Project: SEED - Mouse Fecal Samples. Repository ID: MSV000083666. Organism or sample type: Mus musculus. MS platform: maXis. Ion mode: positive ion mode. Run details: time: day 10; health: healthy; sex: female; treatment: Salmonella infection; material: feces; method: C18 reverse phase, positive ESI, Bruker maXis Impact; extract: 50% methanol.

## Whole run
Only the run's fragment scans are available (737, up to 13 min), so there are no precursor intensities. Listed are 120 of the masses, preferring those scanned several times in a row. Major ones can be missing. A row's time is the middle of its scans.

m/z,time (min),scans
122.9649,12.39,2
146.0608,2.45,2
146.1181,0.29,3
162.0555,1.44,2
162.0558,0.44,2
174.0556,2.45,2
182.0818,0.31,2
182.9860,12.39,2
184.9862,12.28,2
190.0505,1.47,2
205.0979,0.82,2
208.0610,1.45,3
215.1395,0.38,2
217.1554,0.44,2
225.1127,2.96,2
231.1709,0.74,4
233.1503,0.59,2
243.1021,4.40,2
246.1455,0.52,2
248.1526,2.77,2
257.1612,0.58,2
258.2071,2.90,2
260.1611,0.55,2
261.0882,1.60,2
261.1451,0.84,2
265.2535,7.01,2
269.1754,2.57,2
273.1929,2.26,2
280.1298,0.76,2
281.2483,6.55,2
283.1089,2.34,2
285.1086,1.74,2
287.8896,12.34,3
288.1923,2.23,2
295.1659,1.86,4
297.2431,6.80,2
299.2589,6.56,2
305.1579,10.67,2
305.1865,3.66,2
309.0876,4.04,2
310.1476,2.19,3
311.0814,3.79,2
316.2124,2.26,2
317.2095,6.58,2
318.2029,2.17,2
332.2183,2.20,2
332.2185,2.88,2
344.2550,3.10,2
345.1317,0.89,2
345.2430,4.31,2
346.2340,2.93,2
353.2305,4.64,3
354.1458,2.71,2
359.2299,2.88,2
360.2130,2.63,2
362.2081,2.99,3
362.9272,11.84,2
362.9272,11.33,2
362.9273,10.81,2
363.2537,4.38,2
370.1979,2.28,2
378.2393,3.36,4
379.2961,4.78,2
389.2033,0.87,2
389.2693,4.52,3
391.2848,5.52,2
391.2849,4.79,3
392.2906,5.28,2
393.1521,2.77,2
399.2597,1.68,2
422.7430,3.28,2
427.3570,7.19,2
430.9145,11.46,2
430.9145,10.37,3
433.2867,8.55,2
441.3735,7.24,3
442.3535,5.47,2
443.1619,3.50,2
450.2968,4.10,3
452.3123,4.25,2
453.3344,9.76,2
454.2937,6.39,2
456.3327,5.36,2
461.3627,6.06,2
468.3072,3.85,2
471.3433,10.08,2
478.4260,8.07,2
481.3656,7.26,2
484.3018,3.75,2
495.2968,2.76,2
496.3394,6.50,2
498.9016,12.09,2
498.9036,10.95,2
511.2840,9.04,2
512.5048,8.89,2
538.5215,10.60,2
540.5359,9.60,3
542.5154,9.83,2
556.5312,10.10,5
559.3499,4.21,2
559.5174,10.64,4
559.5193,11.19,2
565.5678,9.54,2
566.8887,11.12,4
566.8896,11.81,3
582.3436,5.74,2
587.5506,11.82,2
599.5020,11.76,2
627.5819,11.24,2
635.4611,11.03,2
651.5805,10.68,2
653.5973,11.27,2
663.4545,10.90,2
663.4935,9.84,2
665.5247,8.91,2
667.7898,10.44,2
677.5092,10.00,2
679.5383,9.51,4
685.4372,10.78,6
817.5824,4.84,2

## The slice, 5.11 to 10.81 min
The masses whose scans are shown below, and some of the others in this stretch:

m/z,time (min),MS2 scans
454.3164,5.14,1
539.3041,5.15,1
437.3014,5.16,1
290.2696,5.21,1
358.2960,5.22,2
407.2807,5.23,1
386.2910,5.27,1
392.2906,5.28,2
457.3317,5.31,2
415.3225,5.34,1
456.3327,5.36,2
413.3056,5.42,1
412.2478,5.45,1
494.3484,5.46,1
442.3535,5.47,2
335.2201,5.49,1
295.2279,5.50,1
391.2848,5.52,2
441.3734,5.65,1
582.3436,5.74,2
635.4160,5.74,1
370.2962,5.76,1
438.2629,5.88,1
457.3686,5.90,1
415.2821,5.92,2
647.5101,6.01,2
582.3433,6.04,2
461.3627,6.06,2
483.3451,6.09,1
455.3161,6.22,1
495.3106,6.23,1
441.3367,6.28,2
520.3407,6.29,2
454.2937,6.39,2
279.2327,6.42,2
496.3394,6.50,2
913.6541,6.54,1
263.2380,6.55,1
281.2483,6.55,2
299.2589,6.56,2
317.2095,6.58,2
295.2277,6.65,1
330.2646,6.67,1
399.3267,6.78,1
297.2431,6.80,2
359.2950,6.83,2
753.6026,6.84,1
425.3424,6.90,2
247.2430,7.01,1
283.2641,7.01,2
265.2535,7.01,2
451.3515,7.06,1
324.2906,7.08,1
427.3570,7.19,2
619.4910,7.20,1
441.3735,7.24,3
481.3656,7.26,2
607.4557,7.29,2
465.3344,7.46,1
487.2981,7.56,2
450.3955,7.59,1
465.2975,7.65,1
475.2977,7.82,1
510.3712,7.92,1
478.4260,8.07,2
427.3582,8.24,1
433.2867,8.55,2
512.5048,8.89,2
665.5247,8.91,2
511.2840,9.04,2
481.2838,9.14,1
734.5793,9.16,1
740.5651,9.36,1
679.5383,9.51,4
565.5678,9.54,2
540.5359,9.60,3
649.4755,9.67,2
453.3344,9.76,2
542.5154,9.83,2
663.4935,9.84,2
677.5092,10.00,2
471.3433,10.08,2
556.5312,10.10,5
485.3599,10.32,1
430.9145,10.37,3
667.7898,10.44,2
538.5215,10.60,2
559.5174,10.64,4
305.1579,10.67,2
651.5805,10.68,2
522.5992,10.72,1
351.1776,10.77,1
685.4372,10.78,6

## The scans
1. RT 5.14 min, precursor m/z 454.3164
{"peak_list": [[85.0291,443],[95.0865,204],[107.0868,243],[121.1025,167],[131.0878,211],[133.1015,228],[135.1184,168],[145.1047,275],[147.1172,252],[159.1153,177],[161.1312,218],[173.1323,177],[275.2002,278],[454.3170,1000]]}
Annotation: [M+H]+ of CAR 18:3;O2, C25H43NO6 (rule-based lipid annotation). The places of the oxygens and of any double bond are not determined.
Assigned peaks: 85.0291 C4H5O2+ | 95.0865 C7H11+ | 107.0868 C8H11+ | 121.1025 C9H13+ | 133.1015 C10H13+ | 135.1184 C10H15+ | 147.1172 C11H15+ | 173.1323 C13H17+ | 454.3170 C25H44NO6+ (precursor)

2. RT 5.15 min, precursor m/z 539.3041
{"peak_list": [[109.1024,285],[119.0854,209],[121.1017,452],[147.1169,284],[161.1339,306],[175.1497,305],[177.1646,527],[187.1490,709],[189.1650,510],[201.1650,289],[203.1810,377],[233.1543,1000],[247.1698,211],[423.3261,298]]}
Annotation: Candidate ion formulas, none certain: C32H43O7+, score 0.52. Assuming C32H43O7+: assigned ions: 423.3261 C29H43O2+, 247.1698 C16H23O2+, 233.1543 C15H21O2+, 203.1810 C15H23+, 201.1650 C15H21+, 189.1650 C14H21+, 187.1490 C14H19+, 177.1646 C13H21+, 175.1497 C13H19+, 161.1339 C12H17+, 147.1169 C11H15+, 121.1017 C9H13+, 119.0854 C9H11+, 109.1024 C8H13+.

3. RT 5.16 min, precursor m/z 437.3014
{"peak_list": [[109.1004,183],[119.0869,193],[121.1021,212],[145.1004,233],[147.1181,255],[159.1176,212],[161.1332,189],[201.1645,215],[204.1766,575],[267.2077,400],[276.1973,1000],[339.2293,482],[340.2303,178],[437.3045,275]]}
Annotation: Candidate ion formulas, none certain: C24H41N2O5+, score 0.39. Fragments with one fitting formula: 161.1332 C12H17+, 159.1176 C12H15+, 147.1181 C11H15+, 121.1021 C9H13+, 119.0869 C9H11+.

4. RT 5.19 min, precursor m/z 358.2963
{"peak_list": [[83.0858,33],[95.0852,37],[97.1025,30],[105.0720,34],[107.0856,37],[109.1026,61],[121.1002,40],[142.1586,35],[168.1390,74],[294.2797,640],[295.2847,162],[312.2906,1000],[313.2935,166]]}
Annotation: The ion is C20H40NO4+.
Assigned peaks: 109.1026 C8H13+ | 168.1390 C10H18NO+ | 294.2797 C19H36NO+ (CH2O2 + H2O lost) | 312.2906 C19H38NO2+ (CH2O2 lost)

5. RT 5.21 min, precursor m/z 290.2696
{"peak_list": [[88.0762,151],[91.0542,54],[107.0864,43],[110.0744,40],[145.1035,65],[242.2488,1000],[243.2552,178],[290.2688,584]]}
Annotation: C16H36NO3+; most likely C16H35NO3 as [M+H]+. No structure assigned. Class: Organonitrogen compounds.
Assigned peaks: 88.0762 C4H10NO+ | 91.0542 C7H7+ | 107.0864 C8H11+ | 242.2488 C15H32NO+ (CH4O2 lost) | 290.2688 C16H36NO3+ (precursor)
Candidates for C16H35NO3 [M+H]+, with the chance of each: N,N-bis(2-hydroxyethyl)dodecan-1-amine oxide, CCCCCCCCCCCC[N+]([O-])(CCO)CCO, p=46% | something else, p=54%

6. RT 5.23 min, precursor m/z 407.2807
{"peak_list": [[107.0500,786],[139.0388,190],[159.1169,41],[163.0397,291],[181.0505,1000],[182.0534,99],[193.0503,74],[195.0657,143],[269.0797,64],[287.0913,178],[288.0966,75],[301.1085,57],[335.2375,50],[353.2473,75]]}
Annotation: Ion formula probably C24H39O5+.
Assigned peaks: 107.0500 C7H7O+ | 139.0388 C7H7O3+ | 159.1169 C12H15+ | 163.0397 C9H7O3+ | 181.0505 C9H9O4+ | 193.0503 C10H9O4+ | 195.0657 C10H11O4+ | 335.2375 C24H31O+ | 353.2473 C24H33O2+ (3 H2O lost)

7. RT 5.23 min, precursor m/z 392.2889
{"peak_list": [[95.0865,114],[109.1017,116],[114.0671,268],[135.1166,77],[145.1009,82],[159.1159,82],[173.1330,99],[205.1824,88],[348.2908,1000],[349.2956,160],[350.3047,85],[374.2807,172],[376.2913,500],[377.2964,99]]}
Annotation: Precursor loses H2O to 374.2807. Fragments with one fitting formula: 173.1330 C13H17+, 135.1166 C10H15+, 109.1017 C8H13+, 95.0865 C7H11+.

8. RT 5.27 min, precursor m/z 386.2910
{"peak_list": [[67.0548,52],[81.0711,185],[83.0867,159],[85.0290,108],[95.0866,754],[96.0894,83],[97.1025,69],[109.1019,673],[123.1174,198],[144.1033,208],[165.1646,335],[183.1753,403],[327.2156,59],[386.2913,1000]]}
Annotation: C21H40NO5+; most likely C21H39NO5 as [M+H]+. No structure assigned.
Assigned peaks: 67.0548 C5H7+ | 81.0711 C6H9+ | 83.0867 C6H11+ | 85.0290 C4H5O2+ | 95.0866 C7H11+ | 97.1025 C7H13+ | 109.1019 C8H13+ | 123.1174 C9H15+ | 144.1033 C7H14NO2+ | 165.1646 C12H21+ | 183.1753 C12H23O+ | 386.2913 C21H40NO5+ (precursor)

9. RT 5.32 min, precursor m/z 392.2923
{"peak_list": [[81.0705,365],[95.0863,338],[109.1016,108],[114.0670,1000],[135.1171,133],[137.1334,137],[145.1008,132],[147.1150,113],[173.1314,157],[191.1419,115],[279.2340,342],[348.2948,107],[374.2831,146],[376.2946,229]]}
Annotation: Candidate ion formulas, none certain: C22H38N3O3+, score 0.86. If right, neutral C22H37N3O3, [M+H]+. Assuming C22H38N3O3+: assigned product ions: 374.2831 C22H36N3O2+, 279.2340 C18H31O2+, 137.1334 C10H17+, 135.1171 C10H15+, 114.0670 C4H8N3O+, 109.1016 C8H13+, 95.0863 C7H11+, 81.0705 C6H9+. Precursor loses H2O to 374.2831.

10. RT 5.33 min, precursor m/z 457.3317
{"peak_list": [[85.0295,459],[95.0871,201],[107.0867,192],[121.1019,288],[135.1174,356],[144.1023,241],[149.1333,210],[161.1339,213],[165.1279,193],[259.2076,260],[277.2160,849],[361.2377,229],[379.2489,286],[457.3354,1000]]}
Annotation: The ion is C29H45O4+. This scan alone may not settle the call.
Assigned peaks: 85.0295 C4H5O2+ | 107.0867 C8H11+ | 121.1019 C9H13+ | 135.1174 C10H15+ | 149.1333 C11H17+ | 161.1339 C12H17+ | 165.1279 C11H17O+ | 259.2076 C18H27O+ | 277.2160 C18H29O2+ | 361.2377 C22H33O4+ (C7H12 lost) | 457.3354 C29H45O4+ (precursor)

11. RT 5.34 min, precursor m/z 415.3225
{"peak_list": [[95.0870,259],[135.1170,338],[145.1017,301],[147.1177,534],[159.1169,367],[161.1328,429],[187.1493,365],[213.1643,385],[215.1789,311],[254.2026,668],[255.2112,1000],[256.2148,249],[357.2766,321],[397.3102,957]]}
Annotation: [M+H-2H2O]+ of C27H46O5; a weak lead is CC(CCCC(C)C1C(O)CC2C3C(O)CC4CC(O)CCC4(C)C3CCC21C)C(=O)O or something close to it. Class: Steroids and steroid derivatives.
Assigned peaks: 95.0870 C7H11+ | 135.1170 C10H15+ | 145.1017 C11H13+ | 147.1177 C11H15+ | 159.1169 C12H15+ | 161.1328 C12H17+ | 187.1493 C14H19+ | 213.1643 C16H21+ | 255.2112 C19H27+ | 397.3102 C27H41O2+ (H2O lost)
Candidates for C27H46O5 [M+H-2H2O]+, with the chance of each: CC(CCCC(C)C1C(O)CC2C3C(O)CC4CC(O)CCC4(C)C3CCC21C)C(=O)O, p=40% | trihydroxycholestanoic acid, CC(CCCC(C)C1CCC2C3C(O)CC4CC(O)CCC4(C)C3CC(O)C12C)C(=O)O, p=11% | CC(CCCC(C)C1CC(O)C2C3C(O)CC4CC(O)CCC4(C)C3CCC12C)C(=O)O, p=5% | 1beta,3alpha,7alpha-trihydroxy-5beta-cholestan-26-oic acid, CC(CCCC(C)C1CCC2C3C(O)CC4CC(O)CC(O)C4(C)C3CCC12C)C(=O)O, p=3% | something else, p=41%

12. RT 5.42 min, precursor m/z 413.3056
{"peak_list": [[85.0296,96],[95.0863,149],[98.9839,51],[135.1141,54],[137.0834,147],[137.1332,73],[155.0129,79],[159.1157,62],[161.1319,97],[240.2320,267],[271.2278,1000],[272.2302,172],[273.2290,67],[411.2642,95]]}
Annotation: The ion is C27H41O3+.
Assigned peaks: 85.0296 C4H5O2+ | 95.0863 C7H11+ | 137.1332 C10H17+ | 271.2278 C16H31O3+
Candidates for C27H40O3 [M+H]+, with the chance of each: Calcipotriol, C=C1C(=CC=C2CCCC3(C)C2CCC3C(C)C=CC(O)C2CC2)CC(O)CC1O, p=47% | something else, p=53%

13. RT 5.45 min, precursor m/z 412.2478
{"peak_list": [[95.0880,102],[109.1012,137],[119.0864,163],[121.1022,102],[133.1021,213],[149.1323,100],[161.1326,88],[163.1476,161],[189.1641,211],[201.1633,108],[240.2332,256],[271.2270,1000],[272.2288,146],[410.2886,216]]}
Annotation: Lipid: LPE 13:0 (C18H38NO7P, [M+H]+).
Assigned peaks: 109.1012 C8H13+ | 119.0864 C9H11+ | 121.1022 C9H13+ | 133.1021 C10H13+ | 149.1323 C11H17+ | 161.1326 C12H17+ | 189.1641 C14H21+ | 240.2332 C15H30NO+ | 271.2270 C16H31O3+

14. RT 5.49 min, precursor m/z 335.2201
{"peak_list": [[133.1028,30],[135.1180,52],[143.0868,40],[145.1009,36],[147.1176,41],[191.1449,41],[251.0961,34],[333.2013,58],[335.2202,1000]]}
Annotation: C18H32NaO4+; most likely C18H32O4 as [M+Na]+. No structure assigned.
Assigned peaks: 133.1028 C10H13+ | 135.1180 C10H15+ | 143.0868 C11H11+ | 147.1176 C11H15+ | 191.1449 C13H19O+ | 335.2202 C18H32NaO4+ (precursor)

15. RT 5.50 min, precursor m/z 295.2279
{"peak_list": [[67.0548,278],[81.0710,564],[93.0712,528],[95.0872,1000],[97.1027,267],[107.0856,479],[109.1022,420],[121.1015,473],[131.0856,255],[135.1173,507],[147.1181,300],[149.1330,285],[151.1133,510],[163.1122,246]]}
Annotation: The ion is C18H31O3+.
Assigned peaks: 67.0548 C5H7+ | 81.0710 C6H9+ | 93.0712 C7H9+ | 107.0856 C8H11+ | 109.1022 C8H13+ | 121.1015 C9H13+ | 131.0856 C10H11+ | 135.1173 C10H15+ | 147.1181 C11H15+ | 149.1330 C11H17+ | 151.1133 C10H15O+ | 163.1122 C11H15O+

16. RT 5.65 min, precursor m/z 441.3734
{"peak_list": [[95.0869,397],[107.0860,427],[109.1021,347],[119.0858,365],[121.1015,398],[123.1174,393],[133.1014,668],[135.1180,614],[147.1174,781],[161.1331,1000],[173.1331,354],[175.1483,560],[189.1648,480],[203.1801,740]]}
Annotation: The ion is C30H49O2+.
Assigned peaks: 95.0869 C7H11+ | 107.0860 C8H11+ | 109.1021 C8H13+ | 119.0858 C9H11+ | 121.1015 C9H13+ | 123.1174 C9H15+ | 133.1014 C10H13+ | 135.1180 C10H15+ | 147.1174 C11H15+ | 161.1331 C12H17+ | 173.1331 C13H17+ | 175.1483 C13H19+ | 189.1648 C14H21+ | 203.1801 C15H23+

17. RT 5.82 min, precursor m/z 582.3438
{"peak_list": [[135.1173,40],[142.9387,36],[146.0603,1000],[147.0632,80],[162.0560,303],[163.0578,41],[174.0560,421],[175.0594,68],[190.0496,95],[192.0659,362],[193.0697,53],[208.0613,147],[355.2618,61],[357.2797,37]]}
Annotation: C34H48NO7+; most likely C34H47NO7 as [M+H]+. No structure assigned. Class: Steroids and steroid derivatives. This scan alone may not settle the call.
Assigned peaks: 135.1173 C10H15+ | 146.0603 C9H8NO+ | 162.0560 C9H8NO2+ | 174.0560 C10H8NO2+ | 192.0659 C10H10NO3+ | 208.0613 C10H10NO4+
Candidates for C34H47NO7 [M+H]+, with the chance of each: CC(CCC(=O)O)C1CCC2C3C(O)CC4CC(OC(=O)CC5C(=O)Nc6ccccc65)CCC4(C)C3CC(O)C12C (in silico), p=15% | something else, p=85%

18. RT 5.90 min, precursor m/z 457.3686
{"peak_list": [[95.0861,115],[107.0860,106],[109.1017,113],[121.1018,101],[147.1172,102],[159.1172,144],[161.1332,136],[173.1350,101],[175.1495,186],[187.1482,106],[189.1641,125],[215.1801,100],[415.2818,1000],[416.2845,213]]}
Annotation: The ion is C30H49O3+. Some main peaks are unassigned, so the spectrum may be mixed.

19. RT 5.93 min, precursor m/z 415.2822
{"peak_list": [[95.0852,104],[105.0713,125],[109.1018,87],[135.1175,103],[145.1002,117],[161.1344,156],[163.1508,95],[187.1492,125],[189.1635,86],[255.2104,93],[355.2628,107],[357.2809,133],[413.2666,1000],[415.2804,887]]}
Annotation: Candidate ion formulas, none certain: C24H40NaO4+, score 0.32. Precursor loses C2H4O2 to 355.2628. Fragments with one fitting formula: 135.1175 C10H15+, 109.1018 C8H13+, 105.0713 C8H9+, 95.0852 C7H11+.

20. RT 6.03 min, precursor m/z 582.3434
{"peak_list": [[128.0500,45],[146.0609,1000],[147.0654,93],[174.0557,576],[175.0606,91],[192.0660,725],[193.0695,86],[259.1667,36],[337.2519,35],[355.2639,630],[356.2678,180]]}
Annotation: C34H48NO7+; most likely C34H47NO7 as [M+H]+. No structure assigned. Class: Steroids and steroid derivatives. This scan alone may not settle the call.
Assigned peaks: 128.0500 C9H6N+ | 146.0609 C9H8NO+ | 174.0557 C10H8NO2+ | 192.0660 C10H10NO3+ | 355.2639 C24H35O2+
Candidates for C34H47NO7 [M+H]+, with the chance of each: CC(CCC(=O)O)C1CCC2C3C(O)CC4CC(OC(=O)CC5C(=O)Nc6ccccc65)CCC4(C)C3CC(O)C12C (in silico), p=13% | something else, p=87%

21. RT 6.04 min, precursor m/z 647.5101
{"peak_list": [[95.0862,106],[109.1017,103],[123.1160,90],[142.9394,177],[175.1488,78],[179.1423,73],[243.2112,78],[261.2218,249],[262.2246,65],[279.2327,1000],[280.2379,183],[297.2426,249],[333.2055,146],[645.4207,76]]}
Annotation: Ion formula probably C36H71O9+.
Assigned peaks: 95.0862 C7H11+ | 109.1017 C8H13+ | 175.1488 C13H19+ | 243.2112 C18H27+ | 261.2218 C18H29O+ | 279.2327 C18H31O2+ | 297.2426 C18H33O3+

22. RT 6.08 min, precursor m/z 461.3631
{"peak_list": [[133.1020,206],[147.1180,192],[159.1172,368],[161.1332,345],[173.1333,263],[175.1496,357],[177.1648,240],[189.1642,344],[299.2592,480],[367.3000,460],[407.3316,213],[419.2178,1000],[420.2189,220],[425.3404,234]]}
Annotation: Ion formula probably C29H49O4+.
Assigned peaks: 133.1020 C10H13+ | 147.1180 C11H15+ | 159.1172 C12H15+ | 161.1332 C12H17+ | 173.1333 C13H17+ | 175.1496 C13H19+ | 177.1648 C13H21+ | 189.1642 C14H21+ | 299.2592 C18H35O3+ | 367.3000 C26H39O+ | 407.3316 C29H43O+ (3 H2O lost)

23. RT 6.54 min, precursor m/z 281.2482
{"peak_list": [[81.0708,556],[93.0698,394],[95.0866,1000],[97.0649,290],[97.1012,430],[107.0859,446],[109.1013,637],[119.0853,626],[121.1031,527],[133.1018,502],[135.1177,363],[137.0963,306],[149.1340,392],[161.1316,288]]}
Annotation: Tentatively the lipid FA 18:1;O (C18H34O3, [M+H-H2O]+).
Assigned peaks: 81.0708 C6H9+ | 93.0698 C7H9+ | 95.0866 C7H11+ | 97.0649 C6H9O+ | 97.1012 C7H13+ | 107.0859 C8H11+ | 109.1013 C8H13+ | 119.0853 C9H11+ | 133.1018 C10H13+ | 135.1177 C10H15+ | 137.0963 C9H13O+ | 149.1340 C11H17+

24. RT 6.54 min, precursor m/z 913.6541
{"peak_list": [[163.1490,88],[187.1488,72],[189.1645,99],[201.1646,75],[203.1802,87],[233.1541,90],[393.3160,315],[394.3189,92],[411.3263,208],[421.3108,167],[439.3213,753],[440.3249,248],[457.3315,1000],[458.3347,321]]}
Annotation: Ion formula probably C58H89O8+. This ion alone may not settle the call.
Assigned peaks: 163.1490 C12H19+ | 187.1488 C14H19+ | 189.1645 C14H21+ | 201.1646 C15H21+ | 203.1802 C15H23+ | 233.1541 C15H21O2+ | 393.3160 C28H41O+ | 411.3263 C28H43O2+ | 421.3108 C29H41O2+ | 439.3213 C29H43O3+ | 457.3315 C29H45O4+

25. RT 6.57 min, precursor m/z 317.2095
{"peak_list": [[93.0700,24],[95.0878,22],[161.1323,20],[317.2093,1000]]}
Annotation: Ion formula probably C18H30NaO3+.

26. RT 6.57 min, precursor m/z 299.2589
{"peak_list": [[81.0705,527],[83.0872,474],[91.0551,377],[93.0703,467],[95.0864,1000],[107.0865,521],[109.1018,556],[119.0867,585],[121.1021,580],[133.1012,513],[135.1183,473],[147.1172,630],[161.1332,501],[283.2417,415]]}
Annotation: Comes out with scan 23, and the two masses fit one molecule, C18H34O3, as [M+H-H2O]+ there and [M+H]+ here. Tentatively the lipid FA 18:1;O (C18H34O3, [M+H]+).
Assigned peaks: 81.0705 C6H9+ | 91.0551 C7H7+ | 93.0703 C7H9+ | 95.0864 C7H11+ | 107.0865 C8H11+ | 109.1018 C8H13+ | 119.0867 C9H11+ | 121.1021 C9H13+ | 133.1012 C10H13+ | 135.1183 C10H15+ | 147.1172 C11H15+ | 161.1332 C12H17+

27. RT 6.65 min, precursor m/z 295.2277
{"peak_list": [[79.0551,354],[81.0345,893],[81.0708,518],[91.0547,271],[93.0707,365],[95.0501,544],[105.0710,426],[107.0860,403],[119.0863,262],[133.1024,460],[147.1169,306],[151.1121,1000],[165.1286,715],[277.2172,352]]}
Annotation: Probably FA 18:3;O, C18H30O3, as [M+H]+.
Assigned peaks: 79.0551 C6H7+ | 81.0345 C5H5O+ | 81.0708 C6H9+ | 91.0547 C7H7+ | 93.0707 C7H9+ | 95.0501 C6H7O+ | 105.0710 C8H9+ | 107.0860 C8H11+ | 119.0863 C9H11+ | 133.1024 C10H13+ | 147.1169 C11H15+ | 151.1121 C10H15O+ | 165.1286 C11H17O+ | 277.2172 C18H29O2+ (H2O lost)

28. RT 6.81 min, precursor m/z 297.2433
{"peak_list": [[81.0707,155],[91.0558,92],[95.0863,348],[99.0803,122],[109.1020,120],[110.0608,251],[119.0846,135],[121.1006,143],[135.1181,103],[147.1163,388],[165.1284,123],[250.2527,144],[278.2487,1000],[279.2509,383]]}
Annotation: The ion is C18H33O3+. This scan alone may not settle the call. Some main peaks are unassigned, so the spectrum may be mixed.

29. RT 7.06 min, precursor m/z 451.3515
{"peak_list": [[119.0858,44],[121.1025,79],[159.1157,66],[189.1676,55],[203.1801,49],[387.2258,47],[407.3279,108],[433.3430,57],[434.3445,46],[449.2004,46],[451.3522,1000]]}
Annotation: Ion formula probably C24H48N2NaO4+.

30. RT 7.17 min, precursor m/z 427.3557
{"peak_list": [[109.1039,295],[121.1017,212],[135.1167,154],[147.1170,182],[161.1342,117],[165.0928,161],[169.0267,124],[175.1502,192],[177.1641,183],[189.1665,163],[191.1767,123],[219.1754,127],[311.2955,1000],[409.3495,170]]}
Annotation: Ion formula probably C29H47O2+. This scan alone may not settle the call.
Assigned peaks: 121.1017 C9H13+ | 135.1167 C10H15+ | 147.1170 C11H15+ | 161.1342 C12H17+ | 165.0928 C10H13O2+ | 177.1641 C13H21+ | 219.1754 C15H23O+ | 311.2955 C20H39O2+ | 409.3495 C29H45O+ (H2O lost)

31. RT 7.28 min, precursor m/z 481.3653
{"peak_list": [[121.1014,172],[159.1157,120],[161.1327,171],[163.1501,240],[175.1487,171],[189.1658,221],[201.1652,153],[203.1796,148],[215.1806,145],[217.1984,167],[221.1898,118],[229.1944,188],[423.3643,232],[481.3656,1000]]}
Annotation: C30H50NaO3+; most likely C30H50O3 as [M+Na]+. No structure assigned.
Assigned peaks: 121.1014 C9H13+ | 161.1327 C12H17+ | 175.1487 C13H19+ | 189.1658 C14H21+ | 201.1652 C15H21+ | 203.1796 C15H23+ | 215.1806 C16H23+ | 221.1898 C13H26NaO+ | 481.3656 C30H50NaO3+ (precursor)

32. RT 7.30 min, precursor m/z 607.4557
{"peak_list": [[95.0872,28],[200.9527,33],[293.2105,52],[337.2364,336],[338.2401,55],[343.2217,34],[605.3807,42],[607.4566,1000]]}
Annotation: Ion formula probably C34H64NaO7+. This scan alone may not settle the call.
Assigned peaks: 293.2105 C16H30NaO3+ | 337.2364 C18H34NaO4+ | 607.4566 C34H64NaO7+ (precursor)

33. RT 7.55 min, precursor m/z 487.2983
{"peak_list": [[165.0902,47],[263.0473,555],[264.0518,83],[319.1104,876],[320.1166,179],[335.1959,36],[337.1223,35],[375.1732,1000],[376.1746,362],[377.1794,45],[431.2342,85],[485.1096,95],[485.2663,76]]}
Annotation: Tentatively CC(C)(C)c1cc2c(c(C(C)(C)C)c1)OP(=O)(O)Oc1c(cc(C(C)(C)C)cc1C(C)(C)C)C2 (C29H43O4P, [M+H]+). Class: Organic phosphoric acids and derivatives.
Assigned peaks: 263.0473 C13H12O4P+ | 319.1104 C17H20O4P+ | 375.1732 C21H28O4P+ | 431.2342 C25H36O4P+ (C4H8 lost)
Candidates for C29H43O4P [M+H]+, with the chance of each: CC(C)(C)c1cc2c(c(C(C)(C)C)c1)OP(=O)(O)Oc1c(cc(C(C)(C)C)cc1C(C)(C)C)C2, p=58% | something else, p=42%

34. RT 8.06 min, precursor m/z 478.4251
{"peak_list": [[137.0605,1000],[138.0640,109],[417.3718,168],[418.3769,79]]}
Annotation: Ion formula probably C30H56NO3+.
Assigned peaks: 137.0605 C8H9O2+

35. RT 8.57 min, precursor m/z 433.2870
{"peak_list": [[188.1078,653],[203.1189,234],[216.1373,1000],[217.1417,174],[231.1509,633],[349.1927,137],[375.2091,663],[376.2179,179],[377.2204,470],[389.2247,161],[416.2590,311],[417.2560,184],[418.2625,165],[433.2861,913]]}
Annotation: The ion is C28H37N2O2+. Class: Quinolines and derivatives.
Assigned peaks: 188.1078 C12H14NO+ | 203.1189 C12H15N2O+ | 231.1509 C14H19N2O+ | 349.1927 C22H25N2O2+ (C6H12 lost) | 375.2091 C24H27N2O2+ (C4H10 lost) | 376.2179 C24H28N2O2+• | 389.2247 C25H29N2O2+ (C3H8 lost) | 416.2590 C28H34NO2+ (NH3 lost) | 417.2560 C27H33N2O2+ (CH4 lost) | 418.2625 C27H34N2O2+• | 433.2861 C28H37N2O2+ (precursor)

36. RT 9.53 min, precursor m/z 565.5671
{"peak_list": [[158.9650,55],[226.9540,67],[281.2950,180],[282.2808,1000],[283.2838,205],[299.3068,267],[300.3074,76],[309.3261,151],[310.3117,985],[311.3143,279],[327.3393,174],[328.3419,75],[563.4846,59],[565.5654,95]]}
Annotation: Ion formula probably C36H73N2O2+. The call may need more than this one scan.
Assigned peaks: 281.2950 C18H37N2+ | 282.2808 C18H36NO+ | 299.3068 C18H39N2O+ | 310.3117 C20H40NO+ | 327.3393 C20H43N2O+ | 565.5654 C36H73N2O2+ (precursor)
Candidates for C36H72N2O2 [M+H]+, with the chance of each: N-[2-(hexadecanoylamino)ethyl]octadecanamide, CCCCCCCCCCCCCCCCCC(=O)NCCNC(=O)CCCCCCCCCCCCCCC, p=11% | CCCCCCCCCCCCCCCC(=O)NCCN(CC)C(=O)CCCCCCCCCCCCCCC (in silico), p=5% | something else, p=84%

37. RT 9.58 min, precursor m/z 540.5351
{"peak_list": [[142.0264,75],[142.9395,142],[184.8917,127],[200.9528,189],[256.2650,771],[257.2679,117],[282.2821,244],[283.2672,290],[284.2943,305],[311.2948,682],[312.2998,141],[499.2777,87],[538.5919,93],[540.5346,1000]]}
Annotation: The ion is C34H70NO3+. This scan alone may not settle the call.
Assigned peaks: 256.2650 C16H34NO+ | 282.2821 C18H36NO+ | 311.2948 C20H39O2+ | 540.5346 C34H70NO3+ (precursor)

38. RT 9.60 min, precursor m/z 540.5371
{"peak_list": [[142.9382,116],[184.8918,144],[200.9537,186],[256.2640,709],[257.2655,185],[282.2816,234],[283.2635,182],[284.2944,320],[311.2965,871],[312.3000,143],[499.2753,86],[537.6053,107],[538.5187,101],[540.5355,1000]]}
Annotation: The ion is C34H70NO3+. This scan alone may not settle the call.
Assigned peaks: 256.2640 C16H34NO+ | 282.2816 C18H36NO+ | 283.2635 C18H35O2+ | 311.2965 C20H39O2+ | 540.5355 C34H70NO3+ (precursor)

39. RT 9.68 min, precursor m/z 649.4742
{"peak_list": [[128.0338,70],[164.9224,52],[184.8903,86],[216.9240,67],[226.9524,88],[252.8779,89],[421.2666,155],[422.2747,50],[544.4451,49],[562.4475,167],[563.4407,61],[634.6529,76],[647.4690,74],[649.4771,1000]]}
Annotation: The ion is C35H66N2NaO7+. This scan alone may not settle the call.

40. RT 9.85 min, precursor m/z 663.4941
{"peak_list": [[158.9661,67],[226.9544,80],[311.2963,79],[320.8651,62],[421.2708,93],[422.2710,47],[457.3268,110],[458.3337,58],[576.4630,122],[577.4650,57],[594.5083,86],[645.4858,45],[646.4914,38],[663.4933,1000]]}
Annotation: [M+Na]+ of C36H68N2O7; a weak lead is Topostin D (D640), CCCCCCCCCCCCCC(CC(=O)NCC(=O)NC(CO)C(=O)O)OC(=O)CCCCCCCCCCCC(C)C or something close to it.
Assigned peaks: 311.2963 C20H39O2+ | 421.2708 C21H38N2NaO5+ | 457.3268 C22H46N2NaO6+ | 645.4858 C36H66N2NaO6+ (H2O lost) | 646.4914 C36H67N2NaO6+• | 663.4933 C36H68N2NaO7+ (precursor)

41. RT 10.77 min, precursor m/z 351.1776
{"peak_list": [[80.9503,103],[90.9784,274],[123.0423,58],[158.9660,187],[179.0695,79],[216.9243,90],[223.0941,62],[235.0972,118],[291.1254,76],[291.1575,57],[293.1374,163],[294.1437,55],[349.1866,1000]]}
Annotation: Ion formula probably C17H28NaO6+. The call may need more than this one scan. Some main peaks are unassigned, so the spectrum may be mixed.

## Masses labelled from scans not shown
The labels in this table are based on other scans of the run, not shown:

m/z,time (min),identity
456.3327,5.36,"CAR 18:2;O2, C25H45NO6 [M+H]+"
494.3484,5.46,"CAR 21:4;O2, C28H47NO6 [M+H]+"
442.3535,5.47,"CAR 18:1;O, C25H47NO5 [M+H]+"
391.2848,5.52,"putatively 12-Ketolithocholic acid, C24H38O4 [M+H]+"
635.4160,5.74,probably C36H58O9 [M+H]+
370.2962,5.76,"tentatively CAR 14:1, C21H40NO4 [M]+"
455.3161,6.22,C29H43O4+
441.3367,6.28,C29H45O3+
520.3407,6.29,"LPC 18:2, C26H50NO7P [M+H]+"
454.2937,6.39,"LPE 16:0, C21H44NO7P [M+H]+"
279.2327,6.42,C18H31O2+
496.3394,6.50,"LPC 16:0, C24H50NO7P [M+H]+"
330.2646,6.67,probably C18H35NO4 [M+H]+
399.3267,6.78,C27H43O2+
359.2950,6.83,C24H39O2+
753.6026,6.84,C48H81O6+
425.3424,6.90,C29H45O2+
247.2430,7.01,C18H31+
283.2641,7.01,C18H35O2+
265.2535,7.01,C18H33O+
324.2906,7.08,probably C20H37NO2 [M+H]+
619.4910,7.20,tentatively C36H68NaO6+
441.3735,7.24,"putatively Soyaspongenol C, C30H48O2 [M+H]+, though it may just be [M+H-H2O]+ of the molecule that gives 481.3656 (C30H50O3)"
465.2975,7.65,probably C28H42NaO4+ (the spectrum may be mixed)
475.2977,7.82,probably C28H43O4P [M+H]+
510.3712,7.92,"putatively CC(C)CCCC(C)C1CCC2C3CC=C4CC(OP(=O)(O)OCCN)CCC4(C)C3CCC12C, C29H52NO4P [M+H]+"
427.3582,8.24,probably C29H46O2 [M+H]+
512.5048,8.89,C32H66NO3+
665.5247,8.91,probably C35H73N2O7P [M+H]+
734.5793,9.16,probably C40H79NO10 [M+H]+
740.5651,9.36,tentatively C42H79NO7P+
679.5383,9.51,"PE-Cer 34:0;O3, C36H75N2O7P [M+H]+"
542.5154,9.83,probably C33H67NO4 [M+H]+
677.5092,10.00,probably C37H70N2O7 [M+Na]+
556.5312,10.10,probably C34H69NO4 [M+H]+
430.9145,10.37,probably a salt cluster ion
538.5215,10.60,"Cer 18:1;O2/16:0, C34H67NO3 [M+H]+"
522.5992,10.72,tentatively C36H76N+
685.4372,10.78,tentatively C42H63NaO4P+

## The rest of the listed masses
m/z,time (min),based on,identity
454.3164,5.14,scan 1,"CAR 18:3;O2, C25H43NO6 [M+H]+"
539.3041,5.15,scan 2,unknown
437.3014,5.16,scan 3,unknown
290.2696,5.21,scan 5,probably C16H35NO3 [M+H]+
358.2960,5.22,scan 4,C20H40NO4+
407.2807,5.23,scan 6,tentatively C24H39O5+
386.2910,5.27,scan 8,probably C21H39NO5 [M+H]+
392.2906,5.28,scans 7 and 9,unknown
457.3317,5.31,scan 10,probably C29H45O4+
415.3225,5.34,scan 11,"tentatively CC(CCCC(C)C1C(O)CC2C3C(O)CC4CC(O)CCC4(C)C3CCC21C)C(=O)O or an isomer, C27H46O5 [M+H-2H2O]+"
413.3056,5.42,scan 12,C27H41O3+
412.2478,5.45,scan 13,"LPE 13:0, C18H38NO7P [M+H]+"
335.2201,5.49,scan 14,probably C18H32O4 [M+Na]+
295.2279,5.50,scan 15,C18H31O3+
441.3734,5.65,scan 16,C30H49O2+
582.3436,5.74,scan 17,probably C34H47NO7 [M+H]+
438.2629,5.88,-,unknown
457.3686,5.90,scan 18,probably C30H49O3+ (the spectrum may be mixed)
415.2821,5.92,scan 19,unknown
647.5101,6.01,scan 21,tentatively C36H71O9+
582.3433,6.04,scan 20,probably C34H47NO7 [M+H]+
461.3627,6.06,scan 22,tentatively C29H49O4+
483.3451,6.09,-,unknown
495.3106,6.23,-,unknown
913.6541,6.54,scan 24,tentatively C58H89O8+
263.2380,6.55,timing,probably [M+H-2H2O]+ of the molecule that gives 299.2589 (tentatively FA 18:1;O)
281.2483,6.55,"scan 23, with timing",probably [M+H-H2O]+ of the molecule that gives 299.2589 (tentatively FA 18:1;O)
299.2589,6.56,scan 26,"tentatively FA 18:1;O, C18H34O3 [M+H]+"
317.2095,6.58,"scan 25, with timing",probably [M+Na]+ of the molecule that gives 295.2277 (likely FA 18:3;O)
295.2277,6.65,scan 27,"likely FA 18:3;O, C18H30O3 [M+H]+"
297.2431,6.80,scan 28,probably C18H33O3+ (the spectrum may be mixed)
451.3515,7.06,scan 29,tentatively C24H48N2NaO4+
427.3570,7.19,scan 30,tentatively C29H47O2+
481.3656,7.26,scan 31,probably C30H50O3 [M+Na]+
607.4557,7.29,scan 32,tentatively C34H64NaO7+
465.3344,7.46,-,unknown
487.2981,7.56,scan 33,"tentatively CC(C)(C)c1cc2c(c(C(C)(C)C)c1)OP(=O)(O)Oc1c(cc(C(C)(C)C)cc1C(C)(C)C)C2, C29H43O4P [M+H]+, usually a lab contaminant"
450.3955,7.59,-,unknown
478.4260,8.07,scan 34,tentatively C30H56NO3+
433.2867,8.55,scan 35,C28H37N2O2+
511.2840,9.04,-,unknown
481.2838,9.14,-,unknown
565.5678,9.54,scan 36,tentatively C36H73N2O2+
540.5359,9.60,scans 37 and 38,probably C34H70NO3+
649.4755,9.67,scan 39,probably C35H66N2NaO7+
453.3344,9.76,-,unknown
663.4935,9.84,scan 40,"tentatively Topostin D (D640) or an isomer, C36H68N2O7 [M+Na]+"
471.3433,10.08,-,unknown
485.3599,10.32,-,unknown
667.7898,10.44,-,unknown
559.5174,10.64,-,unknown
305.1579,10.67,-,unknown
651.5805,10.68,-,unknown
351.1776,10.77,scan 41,tentatively C17H28NaO6+ (the spectrum may be mixed)

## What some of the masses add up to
- At 6.56 min, 3 masses probably come from one molecule, tentatively FA 18:1;O (C18H34O3): 299.2589 [M+H]+, 281.2483 [M+H-H2O]+ and 263.2380 [M+H-2H2O]+.
- At 6.65 min, 2 masses probably come from one molecule, likely FA 18:3;O (C18H30O3): 295.2277 [M+H]+ and 317.2095 [M+Na]+.